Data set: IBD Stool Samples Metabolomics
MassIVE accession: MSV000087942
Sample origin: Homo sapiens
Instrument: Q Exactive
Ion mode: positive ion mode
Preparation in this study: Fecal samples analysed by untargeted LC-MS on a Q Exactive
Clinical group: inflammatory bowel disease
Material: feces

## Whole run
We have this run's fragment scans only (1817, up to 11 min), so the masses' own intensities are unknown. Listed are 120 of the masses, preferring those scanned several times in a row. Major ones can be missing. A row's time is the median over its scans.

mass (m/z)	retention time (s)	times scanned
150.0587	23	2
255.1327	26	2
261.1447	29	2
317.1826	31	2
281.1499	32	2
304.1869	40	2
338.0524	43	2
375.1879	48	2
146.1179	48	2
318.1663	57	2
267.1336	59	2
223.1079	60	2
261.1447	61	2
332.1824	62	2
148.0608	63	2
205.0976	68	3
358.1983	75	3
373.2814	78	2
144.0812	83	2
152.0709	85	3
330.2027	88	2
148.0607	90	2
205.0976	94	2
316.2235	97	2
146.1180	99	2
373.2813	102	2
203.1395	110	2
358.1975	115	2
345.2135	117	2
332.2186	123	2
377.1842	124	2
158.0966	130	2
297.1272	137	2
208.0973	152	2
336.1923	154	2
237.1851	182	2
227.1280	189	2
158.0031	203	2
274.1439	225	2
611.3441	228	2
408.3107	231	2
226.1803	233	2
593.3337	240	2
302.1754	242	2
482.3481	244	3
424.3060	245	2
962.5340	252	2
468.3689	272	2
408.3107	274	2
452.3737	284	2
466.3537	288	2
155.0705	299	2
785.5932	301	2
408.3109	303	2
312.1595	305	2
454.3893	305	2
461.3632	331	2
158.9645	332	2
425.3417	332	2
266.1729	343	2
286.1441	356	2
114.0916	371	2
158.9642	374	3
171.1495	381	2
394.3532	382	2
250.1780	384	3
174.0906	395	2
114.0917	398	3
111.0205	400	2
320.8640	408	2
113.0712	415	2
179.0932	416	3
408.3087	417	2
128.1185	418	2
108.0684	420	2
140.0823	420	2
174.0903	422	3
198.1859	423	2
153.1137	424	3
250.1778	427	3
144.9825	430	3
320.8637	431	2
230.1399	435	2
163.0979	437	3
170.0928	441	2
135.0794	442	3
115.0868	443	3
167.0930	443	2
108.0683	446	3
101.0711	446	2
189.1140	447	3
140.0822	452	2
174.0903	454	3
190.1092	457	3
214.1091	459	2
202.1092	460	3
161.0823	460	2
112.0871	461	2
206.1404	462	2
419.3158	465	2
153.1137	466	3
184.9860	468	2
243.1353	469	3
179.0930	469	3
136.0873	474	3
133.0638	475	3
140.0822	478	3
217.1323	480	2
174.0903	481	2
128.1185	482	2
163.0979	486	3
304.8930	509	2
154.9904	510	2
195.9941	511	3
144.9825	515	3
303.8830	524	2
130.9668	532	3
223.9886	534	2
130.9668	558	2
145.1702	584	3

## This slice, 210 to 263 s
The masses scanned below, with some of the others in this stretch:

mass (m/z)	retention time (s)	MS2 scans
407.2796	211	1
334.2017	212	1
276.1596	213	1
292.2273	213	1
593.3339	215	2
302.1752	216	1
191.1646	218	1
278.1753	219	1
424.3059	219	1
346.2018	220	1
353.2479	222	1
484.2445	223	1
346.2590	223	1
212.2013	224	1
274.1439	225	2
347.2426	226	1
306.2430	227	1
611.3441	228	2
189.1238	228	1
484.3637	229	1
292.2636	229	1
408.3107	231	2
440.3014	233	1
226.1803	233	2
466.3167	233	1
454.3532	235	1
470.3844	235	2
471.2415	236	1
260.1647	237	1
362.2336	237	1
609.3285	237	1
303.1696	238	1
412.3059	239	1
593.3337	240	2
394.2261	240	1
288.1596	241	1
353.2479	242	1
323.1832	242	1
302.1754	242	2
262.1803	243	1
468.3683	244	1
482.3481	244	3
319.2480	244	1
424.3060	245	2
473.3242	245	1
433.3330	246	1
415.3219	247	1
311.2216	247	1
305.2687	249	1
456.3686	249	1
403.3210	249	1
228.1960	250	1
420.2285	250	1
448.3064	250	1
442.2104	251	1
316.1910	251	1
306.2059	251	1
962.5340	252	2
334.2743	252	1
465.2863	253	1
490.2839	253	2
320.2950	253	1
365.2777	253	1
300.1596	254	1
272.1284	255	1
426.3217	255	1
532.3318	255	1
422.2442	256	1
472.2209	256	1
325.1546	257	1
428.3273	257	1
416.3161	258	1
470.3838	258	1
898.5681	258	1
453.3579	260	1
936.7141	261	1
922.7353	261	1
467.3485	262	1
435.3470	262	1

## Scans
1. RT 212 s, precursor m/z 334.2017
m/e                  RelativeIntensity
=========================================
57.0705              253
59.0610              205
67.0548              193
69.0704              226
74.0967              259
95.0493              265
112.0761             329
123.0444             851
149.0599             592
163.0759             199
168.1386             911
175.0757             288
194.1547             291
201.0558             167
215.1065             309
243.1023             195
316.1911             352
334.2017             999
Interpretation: Ion C19H28NO4+, likely [M+H]+ of C19H27NO4; structure open.
Assigned peaks:
- m/z 334.2017 C19H28NO4+ (precursor)
- m/z 316.1911 C19H26NO3+ (loss of H2O)
- m/z 215.1065 C14H15O2+
- m/z 194.1547 C12H20NO+
- m/z 175.0757 C11H11O2+
- m/z 168.1386 C10H18NO+
- m/z 163.0759 C10H11O2+
- m/z 149.0599 C9H9O2+
- m/z 123.0444 C7H7O2+
- m/z 112.0761 C6H10NO+
- m/z 95.0493 C6H7O+
- m/z 74.0967 C4H12N+
- m/z 69.0704 C5H9+
- m/z 67.0548 C5H7+
- m/z 57.0705 C4H9+
Candidates for C19H27NO4 [M+H]+, with the chance of each:
- CC(C)CNC(=O)C=CC=CCC(O)CCc1ccc(O)c(O)c1 (in silico), p=0.17
- other, p=0.83

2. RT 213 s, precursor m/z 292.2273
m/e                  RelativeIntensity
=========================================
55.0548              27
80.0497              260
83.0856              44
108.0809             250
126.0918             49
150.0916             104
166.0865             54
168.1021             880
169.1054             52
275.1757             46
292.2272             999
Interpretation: Composition C18H30NO2+; not identified further.
Assigned peaks:
- m/z 292.2272 C18H30NO2+ (precursor)
- m/z 168.1021 C9H14NO2+
- m/z 166.0865 C9H12NO2+
- m/z 150.0916 C9H12NO+
- m/z 126.0918 C7H12NO+
- m/z 108.0809 C7H10N+
- m/z 83.0856 C6H11+
- m/z 80.0497 C5H6N+

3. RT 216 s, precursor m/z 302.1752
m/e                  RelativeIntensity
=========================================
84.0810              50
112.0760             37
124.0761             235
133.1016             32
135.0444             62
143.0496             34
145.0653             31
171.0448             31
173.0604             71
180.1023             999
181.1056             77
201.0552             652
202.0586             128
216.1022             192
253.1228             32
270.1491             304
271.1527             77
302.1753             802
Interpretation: Ion C18H24NO3+, likely [M+H]+ of C18H23NO3; structure open.
Assigned peaks:
- m/z 302.1753 C18H24NO3+ (precursor)
- m/z 270.1491 C17H20NO2+ (loss of CH4O)
- m/z 216.1022 C13H14NO2+ (loss of C5H10O)
- m/z 201.0552 C12H9O3+
- m/z 180.1023 C10H14NO2+
- m/z 173.0604 C11H9O2+
- m/z 135.0444 C8H7O2+
- m/z 124.0761 C7H10NO+
- m/z 84.0810 C5H10N+
Candidates for C18H23NO3 [M+H]+, with the chance of each:
- 5-(1,3-benzodioxol-5-yl)-N-hexylpenta-2,4-dienamide, CCCCCCNC(=O)C=CC=Cc1ccc2c(c1)OCO2, p=0.13
- CC(C)CCCNC(=O)C=CC=Cc1ccc2c(c1)OCO2 (in silico), p=0.10
- CC(C)N(C(=O)C=CC=Cc1ccc2c(c1)OCO2)C(C)C, p=0.04
- 5-(1,3-benzodioxol-5-yl)-N,N-dipropylpenta-2,4-dienamide, CCCN(CCC)C(=O)C=CC=Cc1ccc2c(c1)OCO2, p=0.04
- other, p=0.69

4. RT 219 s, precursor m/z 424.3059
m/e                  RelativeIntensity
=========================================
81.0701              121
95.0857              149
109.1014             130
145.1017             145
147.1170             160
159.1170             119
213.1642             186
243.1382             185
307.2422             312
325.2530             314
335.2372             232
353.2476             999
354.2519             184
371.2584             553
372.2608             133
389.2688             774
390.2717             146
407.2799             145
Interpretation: Composition C24H42NO5+; not identified further.
Assigned peaks:
- m/z 407.2799 C24H39O5+ (loss of NH3)
- m/z 389.2688 C24H37O4+ (loss of H2O + NH3)
- m/z 371.2584 C24H35O3+ (loss of 2 H2O + NH3)
- m/z 353.2476 C24H33O2+
- m/z 335.2372 C24H31O+
- m/z 325.2530 C23H33O+
- m/z 307.2422 C23H31+
- m/z 213.1642 C16H21+
- m/z 159.1170 C12H15+
- m/z 147.1170 C11H15+
- m/z 145.1017 C11H13+
- m/z 109.1014 C8H13+
- m/z 95.0857 C7H11+
- m/z 81.0701 C6H9+

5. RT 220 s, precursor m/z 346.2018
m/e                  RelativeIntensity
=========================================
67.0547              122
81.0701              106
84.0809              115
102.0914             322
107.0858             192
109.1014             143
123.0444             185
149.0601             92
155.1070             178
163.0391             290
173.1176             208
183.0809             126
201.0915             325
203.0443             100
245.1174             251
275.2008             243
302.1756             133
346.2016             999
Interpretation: Composition C20H28NO4+; not identified further.
Assigned peaks:
- m/z 346.2016 C20H28NO4+ (precursor)
- m/z 302.1756 C18H24NO3+ (loss of C2H4O)
- m/z 275.2008 C18H27O2+ (loss of C2HNO2)
- m/z 245.1174 C15H17O3+
- m/z 201.0915 C13H13O2+
- m/z 183.0809 C13H11O+
- m/z 173.1176 C9H17O3+
- m/z 163.0391 C9H7O3+
- m/z 155.1070 C9H15O2+
- m/z 149.0601 C9H9O2+
- m/z 123.0444 C7H7O2+
- m/z 109.1014 C8H13+
- m/z 107.0858 C8H11+
- m/z 102.0914 C5H12NO+
- m/z 84.0809 C5H10N+
- m/z 81.0701 C6H9+
- m/z 67.0547 C5H7+

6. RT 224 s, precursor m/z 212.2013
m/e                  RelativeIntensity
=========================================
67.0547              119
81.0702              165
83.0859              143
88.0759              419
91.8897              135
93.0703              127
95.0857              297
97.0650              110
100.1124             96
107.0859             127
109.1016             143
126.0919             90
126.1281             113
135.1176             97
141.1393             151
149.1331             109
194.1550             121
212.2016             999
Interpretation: Tentative composition C13H26NO+.
Assigned peaks:
- m/z 212.2016 C13H26NO+ (precursor)
- m/z 149.1331 C11H17+
- m/z 135.1176 C10H15+
- m/z 126.1281 C8H16N+ (loss of C5H10O)
- m/z 126.0919 C7H12NO+ (loss of C6H14)
- m/z 109.1016 C8H13+
- m/z 107.0859 C8H11+
- m/z 100.1124 C6H14N+
- m/z 97.0650 C6H9O+
- m/z 95.0857 C7H11+
- m/z 93.0703 C7H9+
- m/z 88.0759 C4H10NO+
- m/z 83.0859 C6H11+
- m/z 81.0702 C6H9+
- m/z 67.0547 C5H7+

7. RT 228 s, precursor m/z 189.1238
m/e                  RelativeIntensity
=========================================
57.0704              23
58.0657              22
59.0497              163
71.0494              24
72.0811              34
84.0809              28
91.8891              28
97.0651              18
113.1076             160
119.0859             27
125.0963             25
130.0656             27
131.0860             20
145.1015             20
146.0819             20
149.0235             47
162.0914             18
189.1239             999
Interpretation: Ion C8H17N2O3+, likely [M+H]+ of C8H16N2O3; structure open.
Assigned peaks:
- m/z 189.1239 C8H17N2O3+ (precursor)
- m/z 146.0819 C6H12NO3+ (loss of C2H5N)
- m/z 113.1076 C6H13N2+ (loss of C2H4O3)
- m/z 97.0651 C6H9O+ (loss of C2H8N2O2)
- m/z 84.0809 C5H10N+
- m/z 72.0811 C4H10N+
- m/z 71.0494 C4H7O+
- m/z 59.0497 C3H7O+
- m/z 58.0657 C3H8N+
- m/z 57.0704 C4H9+

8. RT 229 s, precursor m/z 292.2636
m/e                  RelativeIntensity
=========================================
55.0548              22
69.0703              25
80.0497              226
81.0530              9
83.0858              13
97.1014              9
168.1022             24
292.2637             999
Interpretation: Ion C19H34NO+, likely [M]+ of C19H34NO; structure open.
Assigned peaks:
- m/z 292.2637 C19H34NO+ (precursor)
- m/z 83.0858 C6H11+
- m/z 80.0497 C5H6N+
- m/z 69.0703 C5H9+
- m/z 55.0548 C4H7+
Candidates for C19H34NO [M]+, with the chance of each:
- 1-pyridin-1-ium-1-yltetradecan-2-ol, CCCCCCCCCCCCC(O)C[n+]1ccccc1, p=0.14
- OCCCCCCCCCCCCCC[n+]1ccccc1 (in silico), p=0.03
- CCCCCCCCCCCC(O)CC[n+]1ccccc1 (in silico), p=0.03
- other, p=0.80

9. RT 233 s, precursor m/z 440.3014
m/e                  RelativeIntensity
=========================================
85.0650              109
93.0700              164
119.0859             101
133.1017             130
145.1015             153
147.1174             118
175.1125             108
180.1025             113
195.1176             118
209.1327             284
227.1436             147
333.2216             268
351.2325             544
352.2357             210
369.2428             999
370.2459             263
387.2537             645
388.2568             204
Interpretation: Ion C24H42NO6+, likely [M+NH4]+ of C24H38O6; structure open.
Assigned peaks:
- m/z 387.2537 C24H35O4+ (loss of 2 H2O + NH3)
- m/z 369.2428 C24H33O3+
- m/z 351.2325 C24H31O2+
- m/z 227.1436 C16H19O+
- m/z 209.1327 C16H17+
- m/z 195.1176 C15H15+
- m/z 180.1025 C10H14NO2+
- m/z 175.1125 C12H15O+
- m/z 147.1174 C11H15+
- m/z 145.1015 C11H13+
- m/z 133.1017 C10H13+
- m/z 119.0859 C9H11+
- m/z 93.0700 C7H9+
- m/z 85.0650 C5H9O+
Candidates for C24H38O6 [M+NH4]+, with the chance of each:
- CC(CCC(=O)O)C1CCC2C3C(=O)C(O)C4CC(O)CCC4(C)C3CC(O)C12C, p=0.15
- CC(CCC(=O)O)C1CCC2C3C(O)CC4CC(O)CCC4(C)C3C(=O)C(O)C12C, p=0.11
- CC(CCC(=O)O)C1CCC2C3C(O)CC4CC(=O)C(O)CC4(C)C3CC(O)C12C, p=0.05
- other, p=0.69

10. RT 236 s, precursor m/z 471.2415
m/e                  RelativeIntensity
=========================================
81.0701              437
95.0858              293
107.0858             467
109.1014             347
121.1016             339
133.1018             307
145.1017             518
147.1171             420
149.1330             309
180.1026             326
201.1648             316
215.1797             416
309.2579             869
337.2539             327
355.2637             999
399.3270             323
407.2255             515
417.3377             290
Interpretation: Composition C24H39O7S+; not identified further.
Assigned peaks:
- m/z 407.2255 C23H35O4S+ (loss of CH2O2 + H2O)
- m/z 309.2579 C23H33+
- m/z 215.1797 C16H23+
- m/z 201.1648 C15H21+
- m/z 149.1330 C11H17+
- m/z 147.1171 C11H15+
- m/z 145.1017 C11H13+
- m/z 133.1018 C10H13+
- m/z 121.1016 C9H13+
- m/z 109.1014 C8H13+
- m/z 107.0858 C8H11+
- m/z 95.0858 C7H11+
- m/z 81.0701 C6H9+
Candidates for C24H38O7S [M+H]+, with the chance of each:
- CC(CCC(=O)O)C1CCC2C3CCC4CC(OS(=O)(=O)O)CCC4(C)C3CC(=O)C12C (in silico), p=0.13
- other, p=0.87

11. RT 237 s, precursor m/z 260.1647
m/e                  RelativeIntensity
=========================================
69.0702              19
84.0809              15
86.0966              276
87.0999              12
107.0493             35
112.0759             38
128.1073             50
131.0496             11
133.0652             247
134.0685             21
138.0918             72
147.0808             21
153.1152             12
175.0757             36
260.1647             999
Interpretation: Composition C16H22NO2+; not identified further.
Assigned peaks:
- m/z 260.1647 C16H22NO2+ (precursor)
- m/z 175.0757 C11H11O2+ (loss of C5H11N)
- m/z 147.0808 C10H11O+
- m/z 138.0918 C8H12NO+
- m/z 133.0652 C9H9O+
- m/z 128.1073 C7H14NO+
- m/z 112.0759 C6H10NO+
- m/z 107.0493 C7H7O+
- m/z 86.0966 C5H12N+
- m/z 84.0809 C5H10N+
- m/z 69.0702 C5H9+

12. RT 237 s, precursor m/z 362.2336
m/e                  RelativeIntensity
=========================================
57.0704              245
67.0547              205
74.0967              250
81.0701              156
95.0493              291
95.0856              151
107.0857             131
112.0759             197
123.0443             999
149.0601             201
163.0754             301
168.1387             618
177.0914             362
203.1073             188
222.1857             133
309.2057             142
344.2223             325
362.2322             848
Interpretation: Composition C21H32NO4+; not identified further.
Assigned peaks:
- m/z 362.2322 C21H32NO4+ (precursor)
- m/z 344.2223 C21H30NO3+ (loss of H2O)
- m/z 309.2057 C18H29O4+ (loss of C3H3N)
- m/z 222.1857 C14H24NO+
- m/z 203.1073 C13H15O2+
- m/z 177.0914 C11H13O2+
- m/z 168.1387 C10H18NO+
- m/z 163.0754 C10H11O2+
- m/z 149.0601 C9H9O2+
- m/z 123.0443 C7H7O2+
- m/z 112.0759 C6H10NO+
- m/z 107.0857 C8H11+
- m/z 95.0856 C7H11+
- m/z 95.0493 C6H7O+
- m/z 81.0701 C6H9+
- m/z 74.0967 C4H12N+
- m/z 67.0547 C5H7+
- m/z 57.0704 C4H9+

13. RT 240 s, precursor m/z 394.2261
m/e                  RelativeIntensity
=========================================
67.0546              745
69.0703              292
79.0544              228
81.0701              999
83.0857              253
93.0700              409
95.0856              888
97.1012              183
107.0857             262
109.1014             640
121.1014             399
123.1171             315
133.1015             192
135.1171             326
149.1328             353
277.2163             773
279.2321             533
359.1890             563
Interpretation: Ion C18H36NO6S+, likely [M+NH4]+ of C18H32O6S; structure open. Class: Fatty Acyls.
Assigned peaks:
- m/z 359.1890 C18H31O5S+ (loss of H2O + NH3)
- m/z 149.1328 C11H17+
- m/z 135.1171 C10H15+
- m/z 133.1015 C10H13+
- m/z 123.1171 C9H15+
- m/z 121.1014 C9H13+
- m/z 109.1014 C8H13+
- m/z 107.0857 C8H11+
- m/z 97.1012 C7H13+
- m/z 95.0856 C7H11+
- m/z 93.0700 C7H9+
- m/z 83.0857 C6H11+
- m/z 81.0701 C6H9+
- m/z 79.0544 C6H7+
- m/z 69.0703 C5H9+
- m/z 67.0546 C5H7+

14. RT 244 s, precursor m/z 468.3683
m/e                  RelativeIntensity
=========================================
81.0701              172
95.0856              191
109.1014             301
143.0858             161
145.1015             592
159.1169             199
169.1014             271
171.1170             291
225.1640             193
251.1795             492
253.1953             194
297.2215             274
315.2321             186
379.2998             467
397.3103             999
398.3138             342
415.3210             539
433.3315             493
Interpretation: Ion C27H50NO5+, likely [M+NH4]+ of C27H46O5; structure open.
Assigned peaks:
- m/z 433.3315 C27H45O4+ (loss of H2O + NH3)
- m/z 415.3210 C27H43O3+ (loss of 2 H2O + NH3)
- m/z 397.3103 C27H41O2+
- m/z 379.2998 C27H39O+
- m/z 253.1953 C19H25+
- m/z 251.1795 C19H23+
- m/z 225.1640 C17H21+
- m/z 171.1170 C13H15+
- m/z 169.1014 C13H13+
- m/z 159.1169 C12H15+
- m/z 145.1015 C11H13+
- m/z 143.0858 C11H11+
- m/z 109.1014 C8H13+
- m/z 95.0856 C7H11+
- m/z 81.0701 C6H9+
Candidates for C27H46O5 [M+NH4]+, with the chance of each:
- 5-Cholestene-3beta,7alpha,12alpha,24,25-pentol, CC(CCC(O)C(C)(C)O)C1CCC2C3C(O)C=C4CC(O)CCC4(C)C3CC(O)C12C, p=0.08
- CC(C)C(O)C=CC(C)C1CC(O)C2C1(C)CCC1C3(C)CCC(O)CC3C(O)CC12O, p=0.03
- other, p=0.89

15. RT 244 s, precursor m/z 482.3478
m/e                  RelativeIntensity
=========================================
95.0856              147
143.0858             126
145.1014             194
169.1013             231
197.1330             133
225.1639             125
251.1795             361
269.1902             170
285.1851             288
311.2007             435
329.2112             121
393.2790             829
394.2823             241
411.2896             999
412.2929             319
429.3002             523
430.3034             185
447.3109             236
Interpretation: Ion C27H48NO6+, likely [M+NH4]+ of C27H44O6; structure open.
Assigned peaks:
- m/z 447.3109 C27H43O5+ (loss of H2O + NH3)
- m/z 429.3002 C27H41O4+ (loss of 2 H2O + NH3)
- m/z 411.2896 C27H39O3+
- m/z 393.2790 C27H37O2+
- m/z 251.1795 C19H23+
- m/z 225.1639 C17H21+
- m/z 197.1330 C15H17+
- m/z 169.1013 C13H13+
- m/z 145.1014 C11H13+
- m/z 143.0858 C11H11+
- m/z 95.0856 C7H11+

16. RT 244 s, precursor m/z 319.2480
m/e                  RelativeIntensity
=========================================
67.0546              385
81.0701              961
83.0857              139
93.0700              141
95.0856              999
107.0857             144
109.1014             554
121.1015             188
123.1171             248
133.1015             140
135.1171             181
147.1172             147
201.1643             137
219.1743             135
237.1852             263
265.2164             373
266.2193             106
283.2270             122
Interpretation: Ion C17H35O5+, likely [M+H]+ of C17H34O5; structure open. Class: Fatty Acyls.
Assigned peaks:
- m/z 283.2270 C17H31O3+ (loss of 2 H2O)
- m/z 265.2164 C17H29O2+ (loss of 3 H2O)
- m/z 237.1852 C15H25O2+
- m/z 219.1743 C15H23O+
- m/z 201.1643 C15H21+
- m/z 147.1172 C11H15+
- m/z 135.1171 C10H15+
- m/z 133.1015 C10H13+
- m/z 123.1171 C9H15+
- m/z 121.1015 C9H13+
- m/z 109.1014 C8H13+
- m/z 107.0857 C8H11+
- m/z 95.0856 C7H11+
- m/z 93.0700 C7H9+
- m/z 83.0857 C6H11+
- m/z 81.0701 C6H9+
- m/z 67.0546 C5H7+

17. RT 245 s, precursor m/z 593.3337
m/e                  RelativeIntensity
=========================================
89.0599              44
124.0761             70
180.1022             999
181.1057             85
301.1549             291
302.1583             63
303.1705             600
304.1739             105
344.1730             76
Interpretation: Ion C33H45N4O6+, likely [M+H]+ of C33H44N4O6; structure open.
Assigned peaks:
- m/z 303.1705 C17H23N2O3+
- m/z 301.1549 C17H21N2O3+
- m/z 180.1022 C10H14NO2+
- m/z 124.0761 C7H10NO+
Candidates for C33H44N4O6 [M+H]+, with the chance of each:
- Urobilinogen, CCC1=C(C)C(Cc2[nH]c(Cc3[nH]c(CC4NC(=O)C(C)=C4CC)c(C)c3CCC(=O)O)c(CCC(=O)O)c2C)NC1=O, p=0.47
- CCC1=C(C)C(Cc2[nH]c(Cc3[nH]c(CC4NC(=O)C(CC)=C4C)c(C)c3CCC(=O)O)c(CCC(=O)O)c2C)NC1=O, p=0.14
- other, p=0.39

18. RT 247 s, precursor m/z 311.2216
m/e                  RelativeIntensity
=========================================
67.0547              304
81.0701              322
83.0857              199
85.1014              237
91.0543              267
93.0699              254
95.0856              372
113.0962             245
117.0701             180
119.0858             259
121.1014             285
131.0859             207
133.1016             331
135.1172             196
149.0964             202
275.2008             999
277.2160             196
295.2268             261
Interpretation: Composition C18H31O4+; not identified further.
Assigned peaks:
- m/z 275.2008 C18H27O2+ (loss of 2 H2O)
- m/z 149.0964 C10H13O+
- m/z 135.1172 C10H15+
- m/z 133.1016 C10H13+
- m/z 131.0859 C10H11+
- m/z 121.1014 C9H13+
- m/z 119.0858 C9H11+
- m/z 117.0701 C9H9+
- m/z 113.0962 C7H13O+
- m/z 95.0856 C7H11+
- m/z 93.0699 C7H9+
- m/z 91.0543 C7H7+
- m/z 85.1014 C6H13+
- m/z 83.0857 C6H11+
- m/z 81.0701 C6H9+
- m/z 67.0547 C5H7+

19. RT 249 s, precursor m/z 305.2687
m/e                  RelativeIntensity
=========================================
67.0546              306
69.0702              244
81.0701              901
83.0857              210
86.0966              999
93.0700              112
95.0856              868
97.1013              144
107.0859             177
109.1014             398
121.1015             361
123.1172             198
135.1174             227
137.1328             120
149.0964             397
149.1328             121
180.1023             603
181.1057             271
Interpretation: Fragments with one fitting formula: 97.1013 C7H13+, 95.0856 C7H11+, 93.0700 C7H9+, 86.0966 C5H12N+, 83.0857 C6H11+, 81.0701 C6H9+, 69.0702 C5H9+, 67.0546 C5H7+. Commonly read as 86.0966 (leucine or isoleucine immonium), though other structures fit. No confident formula. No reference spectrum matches.

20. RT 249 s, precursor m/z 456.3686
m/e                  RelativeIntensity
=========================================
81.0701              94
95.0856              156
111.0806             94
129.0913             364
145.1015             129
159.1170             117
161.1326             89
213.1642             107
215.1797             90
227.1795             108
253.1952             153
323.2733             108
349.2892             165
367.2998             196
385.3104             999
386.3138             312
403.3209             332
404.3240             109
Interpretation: [M+NH4]+ of C26H46O5; a weak lead is CC(O)C(O)CCC(C)C1CCC2C3C(O)CC4CC(O)CCC4(C)C3CC(O)C12C or something close to it.
Assigned peaks:
- m/z 403.3209 C26H43O3+ (loss of 2 H2O + NH3)
- m/z 385.3104 C26H41O2+
- m/z 367.2998 C26H39O+
- m/z 323.2733 C24H35+
- m/z 227.1795 C17H23+
- m/z 215.1797 C16H23+
- m/z 213.1642 C16H21+
- m/z 161.1326 C12H17+
- m/z 159.1170 C12H15+
- m/z 145.1015 C11H13+
- m/z 129.0913 C7H13O2+
- m/z 111.0806 C7H11O+
- m/z 95.0856 C7H11+
- m/z 81.0701 C6H9+
Candidates for C26H46O5 [M+NH4]+, with the chance of each:
- CC(O)C(O)CCC(C)C1CCC2C3C(O)CC4CC(O)CCC4(C)C3CC(O)C12C, p=0.22
- CC(CCC(O)CCO)C1CCC2C3C(O)CC4CC(O)CCC4(C)C3CC(O)C12C, p=0.13
- other, p=0.65

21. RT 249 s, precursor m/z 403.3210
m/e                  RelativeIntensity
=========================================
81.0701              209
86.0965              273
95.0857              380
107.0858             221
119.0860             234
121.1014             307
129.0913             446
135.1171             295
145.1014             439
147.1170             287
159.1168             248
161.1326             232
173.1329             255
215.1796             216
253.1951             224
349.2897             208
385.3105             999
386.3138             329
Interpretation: Elutes with scan 20, and together they fit one molecule, C26H46O5, as [M+NH4]+ there and [M+H-2H2O]+ here. So this ion is probably C26H43O3+.
Assigned peaks:
- m/z 385.3105 C26H41O2+ (loss of H2O)
- m/z 349.2897 C26H37+ (loss of 3 H2O)
- m/z 215.1796 C16H23+
- m/z 173.1329 C13H17+
- m/z 161.1326 C12H17+
- m/z 159.1168 C12H15+
- m/z 147.1170 C11H15+
- m/z 145.1014 C11H13+
- m/z 135.1171 C10H15+
- m/z 129.0913 C7H13O2+
- m/z 121.1014 C9H13+
- m/z 119.0860 C9H11+
- m/z 107.0858 C8H11+
- m/z 95.0857 C7H11+
- m/z 81.0701 C6H9+

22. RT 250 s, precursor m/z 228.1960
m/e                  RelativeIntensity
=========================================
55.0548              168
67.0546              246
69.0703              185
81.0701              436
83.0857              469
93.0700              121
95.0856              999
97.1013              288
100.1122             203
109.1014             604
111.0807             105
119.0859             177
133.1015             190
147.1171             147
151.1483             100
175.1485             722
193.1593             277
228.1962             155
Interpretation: Composition C13H26NO2+; not identified further.
Assigned peaks:
- m/z 228.1962 C13H26NO2+ (precursor)
- m/z 193.1593 C13H21O+ (loss of H2O + NH3)
- m/z 175.1485 C13H19+ (loss of 2 H2O + NH3)
- m/z 151.1483 C11H19+ (loss of C2H7NO2)
- m/z 147.1171 C11H15+
- m/z 133.1015 C10H13+
- m/z 119.0859 C9H11+
- m/z 111.0807 C7H11O+
- m/z 109.1014 C8H13+
- m/z 100.1122 C6H14N+
- m/z 97.1013 C7H13+
- m/z 95.0856 C7H11+
- m/z 93.0700 C7H9+
- m/z 83.0857 C6H11+
- m/z 81.0701 C6H9+
- m/z 69.0703 C5H9+
- m/z 67.0546 C5H7+
- m/z 55.0548 C4H7+

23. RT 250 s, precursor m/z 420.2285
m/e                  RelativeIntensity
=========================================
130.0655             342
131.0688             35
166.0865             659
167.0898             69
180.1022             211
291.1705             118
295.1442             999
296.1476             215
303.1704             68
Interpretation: Tentative composition C25H30N3O3+.
Assigned peaks:
- m/z 303.1704 C17H23N2O3+
- m/z 295.1442 C18H19N2O2+
- m/z 291.1705 C16H23N2O3+
- m/z 180.1022 C10H14NO2+
- m/z 166.0865 C9H12NO2+
- m/z 130.0655 C9H8N+

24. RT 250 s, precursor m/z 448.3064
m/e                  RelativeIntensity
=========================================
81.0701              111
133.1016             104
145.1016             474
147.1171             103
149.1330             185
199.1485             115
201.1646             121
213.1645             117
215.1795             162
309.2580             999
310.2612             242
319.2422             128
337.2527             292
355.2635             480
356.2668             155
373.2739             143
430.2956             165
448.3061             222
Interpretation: Composition C26H42NO5+; not identified further. Class: Steroids and steroid derivatives.
Assigned peaks:
- m/z 448.3061 C26H42NO5+ (precursor)
- m/z 430.2956 C26H40NO4+ (loss of H2O)
- m/z 373.2739 C24H37O3+ (loss of C2H5NO2)
- m/z 355.2635 C24H35O2+ (loss of C2H7NO3)
- m/z 337.2527 C24H33O+
- m/z 319.2422 C24H31+
- m/z 309.2580 C23H33+
- m/z 215.1795 C16H23+
- m/z 213.1645 C16H21+
- m/z 201.1646 C15H21+
- m/z 199.1485 C15H19+
- m/z 149.1330 C11H17+
- m/z 147.1171 C11H15+
- m/z 145.1016 C11H13+
- m/z 133.1016 C10H13+
- m/z 81.0701 C6H9+

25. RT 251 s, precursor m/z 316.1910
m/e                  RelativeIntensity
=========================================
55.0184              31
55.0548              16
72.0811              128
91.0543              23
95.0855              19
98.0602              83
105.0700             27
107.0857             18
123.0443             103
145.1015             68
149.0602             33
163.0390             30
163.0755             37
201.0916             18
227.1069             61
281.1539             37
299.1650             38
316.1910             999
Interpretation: Composition C19H26NO3+; not identified further.
Assigned peaks:
- m/z 316.1910 C19H26NO3+ (precursor)
- m/z 299.1650 C19H23O3+ (loss of NH3)
- m/z 281.1539 C19H21O2+ (loss of H2O + NH3)
- m/z 227.1069 C15H15O2+ (loss of C4H11NO)
- m/z 201.0916 C13H13O2+
- m/z 163.0755 C10H11O2+
- m/z 163.0390 C9H7O3+
- m/z 149.0602 C9H9O2+
- m/z 145.1015 C11H13+
- m/z 123.0443 C7H7O2+
- m/z 107.0857 C8H11+
- m/z 105.0700 C8H9+
- m/z 98.0602 C5H8NO+
- m/z 95.0855 C7H11+
- m/z 91.0543 C7H7+
- m/z 72.0811 C4H10N+
- m/z 55.0548 C4H7+
- m/z 55.0184 C3H3O+

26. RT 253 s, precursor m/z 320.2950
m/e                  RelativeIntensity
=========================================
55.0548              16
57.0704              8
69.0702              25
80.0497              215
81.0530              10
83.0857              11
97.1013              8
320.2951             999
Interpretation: Ion C21H38NO+, likely [M]+ of C21H38NO; structure open. Class: Pyridines and derivatives.
Assigned peaks:
- m/z 320.2951 C21H38NO+ (precursor)
- m/z 83.0857 C6H11+
- m/z 80.0497 C5H6N+
- m/z 69.0702 C5H9+
- m/z 55.0548 C4H7+
Candidates for C21H38NO [M]+, with the chance of each:
- 16-pyridin-1-ium-1-ylhexadecan-1-ol, OCCCCCCCCCCCCCCCC[n+]1ccccc1, p=0.16
- other, p=0.84

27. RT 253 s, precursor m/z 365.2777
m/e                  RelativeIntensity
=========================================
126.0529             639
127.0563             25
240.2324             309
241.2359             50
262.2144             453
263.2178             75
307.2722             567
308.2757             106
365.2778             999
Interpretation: [M+Na]+ of C19H38N2O3: Lauramidopropyl betaine, CCCCCCCCCCCC(=O)NCCC[N+](C)(C)CC(=O)[O-], or an isomer much like it. Class: Carboxylic acids and derivatives.
Assigned peaks:
- m/z 365.2778 C19H38N2NaO3+ (precursor)
- m/z 307.2722 C17H36N2NaO+ (loss of C2H2O2)
- m/z 262.2144 C15H29NNaO+
- m/z 240.2324 C15H30NO+
- m/z 126.0529 C4H9NNaO2+

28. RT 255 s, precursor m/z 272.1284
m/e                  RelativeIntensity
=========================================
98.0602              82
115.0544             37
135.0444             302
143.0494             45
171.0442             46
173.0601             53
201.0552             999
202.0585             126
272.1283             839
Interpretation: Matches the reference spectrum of Piperyline. Formula C16H17NO3, ion [M+H]+, structure O=C(C=CC=Cc1ccc2c(c1)OCO2)N1CCCC1.
Assigned peaks:
- m/z 272.1283 C16H18NO3+ (precursor)
- m/z 201.0552 C12H9O3+ (loss of C4H9N)
- m/z 173.0601 C11H9O2+ (loss of C5H9NO)
- m/z 171.0442 C11H7O2+
- m/z 143.0494 C10H7O+
- m/z 135.0444 C8H7O2+
- m/z 115.0544 C9H7+
- m/z 98.0602 C5H8NO+

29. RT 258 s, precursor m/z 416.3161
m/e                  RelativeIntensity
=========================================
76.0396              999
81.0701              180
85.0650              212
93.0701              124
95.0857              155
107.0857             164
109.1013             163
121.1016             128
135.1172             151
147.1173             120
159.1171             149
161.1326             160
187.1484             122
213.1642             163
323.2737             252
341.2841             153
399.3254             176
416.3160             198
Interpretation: Composition C26H42NO3+; not identified further.
Assigned peaks:
- m/z 416.3160 C26H42NO3+ (precursor)
- m/z 341.2841 C24H37O+ (loss of C2H5NO2)
- m/z 323.2737 C24H35+ (loss of C2H7NO3)
- m/z 213.1642 C16H21+
- m/z 187.1484 C14H19+
- m/z 161.1326 C12H17+
- m/z 159.1171 C12H15+
- m/z 147.1173 C11H15+
- m/z 135.1172 C10H15+
- m/z 121.1016 C9H13+
- m/z 109.1013 C8H13+
- m/z 107.0857 C8H11+
- m/z 95.0857 C7H11+
- m/z 93.0701 C7H9+
- m/z 85.0650 C5H9O+
- m/z 81.0701 C6H9+
- m/z 76.0396 C2H6NO2+

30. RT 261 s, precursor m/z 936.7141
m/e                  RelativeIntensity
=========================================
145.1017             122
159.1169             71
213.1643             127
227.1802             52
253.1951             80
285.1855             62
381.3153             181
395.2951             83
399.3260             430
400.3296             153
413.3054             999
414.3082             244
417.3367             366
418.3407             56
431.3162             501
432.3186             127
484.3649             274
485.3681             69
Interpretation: Fragments with one fitting formula: 159.1169 C12H15+, 145.1017 C11H13+. No confident formula. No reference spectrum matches.

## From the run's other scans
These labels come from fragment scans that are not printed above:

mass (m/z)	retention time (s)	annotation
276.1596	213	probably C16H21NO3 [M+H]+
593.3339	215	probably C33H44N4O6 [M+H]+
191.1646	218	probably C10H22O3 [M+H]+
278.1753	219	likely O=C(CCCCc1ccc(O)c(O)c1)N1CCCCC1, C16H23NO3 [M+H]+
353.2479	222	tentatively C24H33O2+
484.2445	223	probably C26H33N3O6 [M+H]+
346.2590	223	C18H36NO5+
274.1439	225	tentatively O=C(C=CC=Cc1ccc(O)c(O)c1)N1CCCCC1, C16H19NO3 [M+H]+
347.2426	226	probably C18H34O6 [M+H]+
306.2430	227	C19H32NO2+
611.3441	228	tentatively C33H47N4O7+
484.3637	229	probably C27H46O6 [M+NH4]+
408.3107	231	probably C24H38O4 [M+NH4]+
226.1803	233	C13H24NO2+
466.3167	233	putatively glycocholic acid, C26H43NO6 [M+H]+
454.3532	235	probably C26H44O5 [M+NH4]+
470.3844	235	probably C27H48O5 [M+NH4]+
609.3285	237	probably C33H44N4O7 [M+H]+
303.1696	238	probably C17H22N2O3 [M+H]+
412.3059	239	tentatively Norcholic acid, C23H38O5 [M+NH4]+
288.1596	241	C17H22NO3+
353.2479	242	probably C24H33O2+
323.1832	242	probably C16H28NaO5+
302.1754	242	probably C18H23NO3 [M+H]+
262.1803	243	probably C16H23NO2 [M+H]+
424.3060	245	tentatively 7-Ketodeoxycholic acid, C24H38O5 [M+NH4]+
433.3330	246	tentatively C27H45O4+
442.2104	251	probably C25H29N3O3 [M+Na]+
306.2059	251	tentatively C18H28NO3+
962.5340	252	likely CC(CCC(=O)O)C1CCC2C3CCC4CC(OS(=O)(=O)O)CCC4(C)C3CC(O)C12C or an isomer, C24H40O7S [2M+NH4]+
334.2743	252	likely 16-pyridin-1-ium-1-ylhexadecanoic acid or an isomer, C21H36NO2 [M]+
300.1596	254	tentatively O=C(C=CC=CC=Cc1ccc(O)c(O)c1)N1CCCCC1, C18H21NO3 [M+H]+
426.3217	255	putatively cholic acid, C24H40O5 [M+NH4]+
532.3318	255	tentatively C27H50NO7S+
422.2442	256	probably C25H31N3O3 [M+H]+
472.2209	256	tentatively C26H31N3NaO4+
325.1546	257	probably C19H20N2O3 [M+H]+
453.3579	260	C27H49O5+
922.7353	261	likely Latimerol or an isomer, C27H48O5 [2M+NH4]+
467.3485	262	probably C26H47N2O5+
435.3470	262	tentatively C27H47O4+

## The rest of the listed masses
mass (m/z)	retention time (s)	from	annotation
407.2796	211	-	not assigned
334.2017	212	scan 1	probably C19H27NO4 [M+H]+
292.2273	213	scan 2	C18H30NO2+
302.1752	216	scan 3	probably C18H23NO3 [M+H]+
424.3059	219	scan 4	C24H42NO5+
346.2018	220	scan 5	C20H28NO4+
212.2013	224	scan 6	tentatively C13H26NO+
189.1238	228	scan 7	probably C8H16N2O3 [M+H]+
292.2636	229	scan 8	probably C19H34NO [M]+
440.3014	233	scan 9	probably C24H38O6 [M+NH4]+
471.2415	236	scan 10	C24H39O7S+
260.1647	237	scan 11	C16H22NO2+
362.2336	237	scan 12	C21H32NO4+
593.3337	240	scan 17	probably C33H44N4O6 [M+H]+
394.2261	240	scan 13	probably C18H32O6S [M+NH4]+
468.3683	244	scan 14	probably C27H46O5 [M+NH4]+
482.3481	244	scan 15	probably C27H44O6 [M+NH4]+
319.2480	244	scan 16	probably C17H34O5 [M+H]+
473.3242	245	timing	probably [M+Na]+ of the molecule that gives 468.3683 (C27H46O5)
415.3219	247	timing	probably [M+H-2H2O]+ of the molecule that gives 468.3683 (C27H46O5)
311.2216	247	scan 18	C18H31O4+
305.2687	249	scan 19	not assigned
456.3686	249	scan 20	tentatively CC(O)C(O)CCC(C)C1CCC2C3C(O)CC4CC(O)CCC4(C)C3CC(O)C12C or an isomer, C26H46O5 [M+NH4]+
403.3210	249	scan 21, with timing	probably [M+H-2H2O]+ of the molecule that gives 456.3686 (C26H46O5)
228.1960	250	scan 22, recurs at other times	C13H26NO2+ (perhaps background, or a peak's tail)
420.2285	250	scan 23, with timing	probably [M+H]+ of the molecule that gives 442.2104 (C25H29N3O3)
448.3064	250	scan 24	C26H42NO5+
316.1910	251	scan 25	C19H26NO3+
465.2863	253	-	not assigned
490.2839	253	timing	probably [M+NH4]+ of the molecule that gives 962.5340 (C24H40O7S)
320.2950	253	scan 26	probably C21H38NO [M]+
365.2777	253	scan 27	Lauramidopropyl betaine or an isomer, C19H38N2O3 [M+Na]+, usually a lab contaminant
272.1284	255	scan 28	putatively Piperyline, C16H17NO3 [M+H]+
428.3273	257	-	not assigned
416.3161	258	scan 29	C26H42NO3+
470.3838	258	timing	probably [M+NH4]+ of the molecule that gives 922.7353 (likely Latimerol or an isomer)
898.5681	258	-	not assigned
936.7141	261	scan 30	not assigned

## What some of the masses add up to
- At 244 s, 3 masses probably come from one molecule, C27H46O5: 468.3683 [M+NH4]+, 473.3242 [M+Na]+ and 415.3219 [M+H-2H2O]+.
- At 249 s, 2 masses probably come from one molecule, tentatively CC(O)C(O)CCC(C)C1CCC2C3C(O)CC4CC(O)CCC4(C)C3CC(O)C12C or an isomer (C26H46O5): 456.3686 [M+NH4]+ and 403.3210 [M+H-2H2O]+.
- At 251 s, 2 masses probably come from one molecule, C25H29N3O3: 442.2104 [M+Na]+ and 420.2285 [M+H]+.
- At 252 s, 2 masses probably come from one molecule, likely CC(CCC(=O)O)C1CCC2C3CCC4CC(OS(=O)(=O)O)CCC4(C)C3CC(O)C12C or an isomer (C24H40O7S): 962.5340 [2M+NH4]+ and 490.2839 [M+NH4]+.
- At 261 s, 2 masses probably come from one molecule, likely Latimerol or an isomer (C27H48O5): 922.7353 [2M+NH4]+ and 470.3838 [M+NH4]+.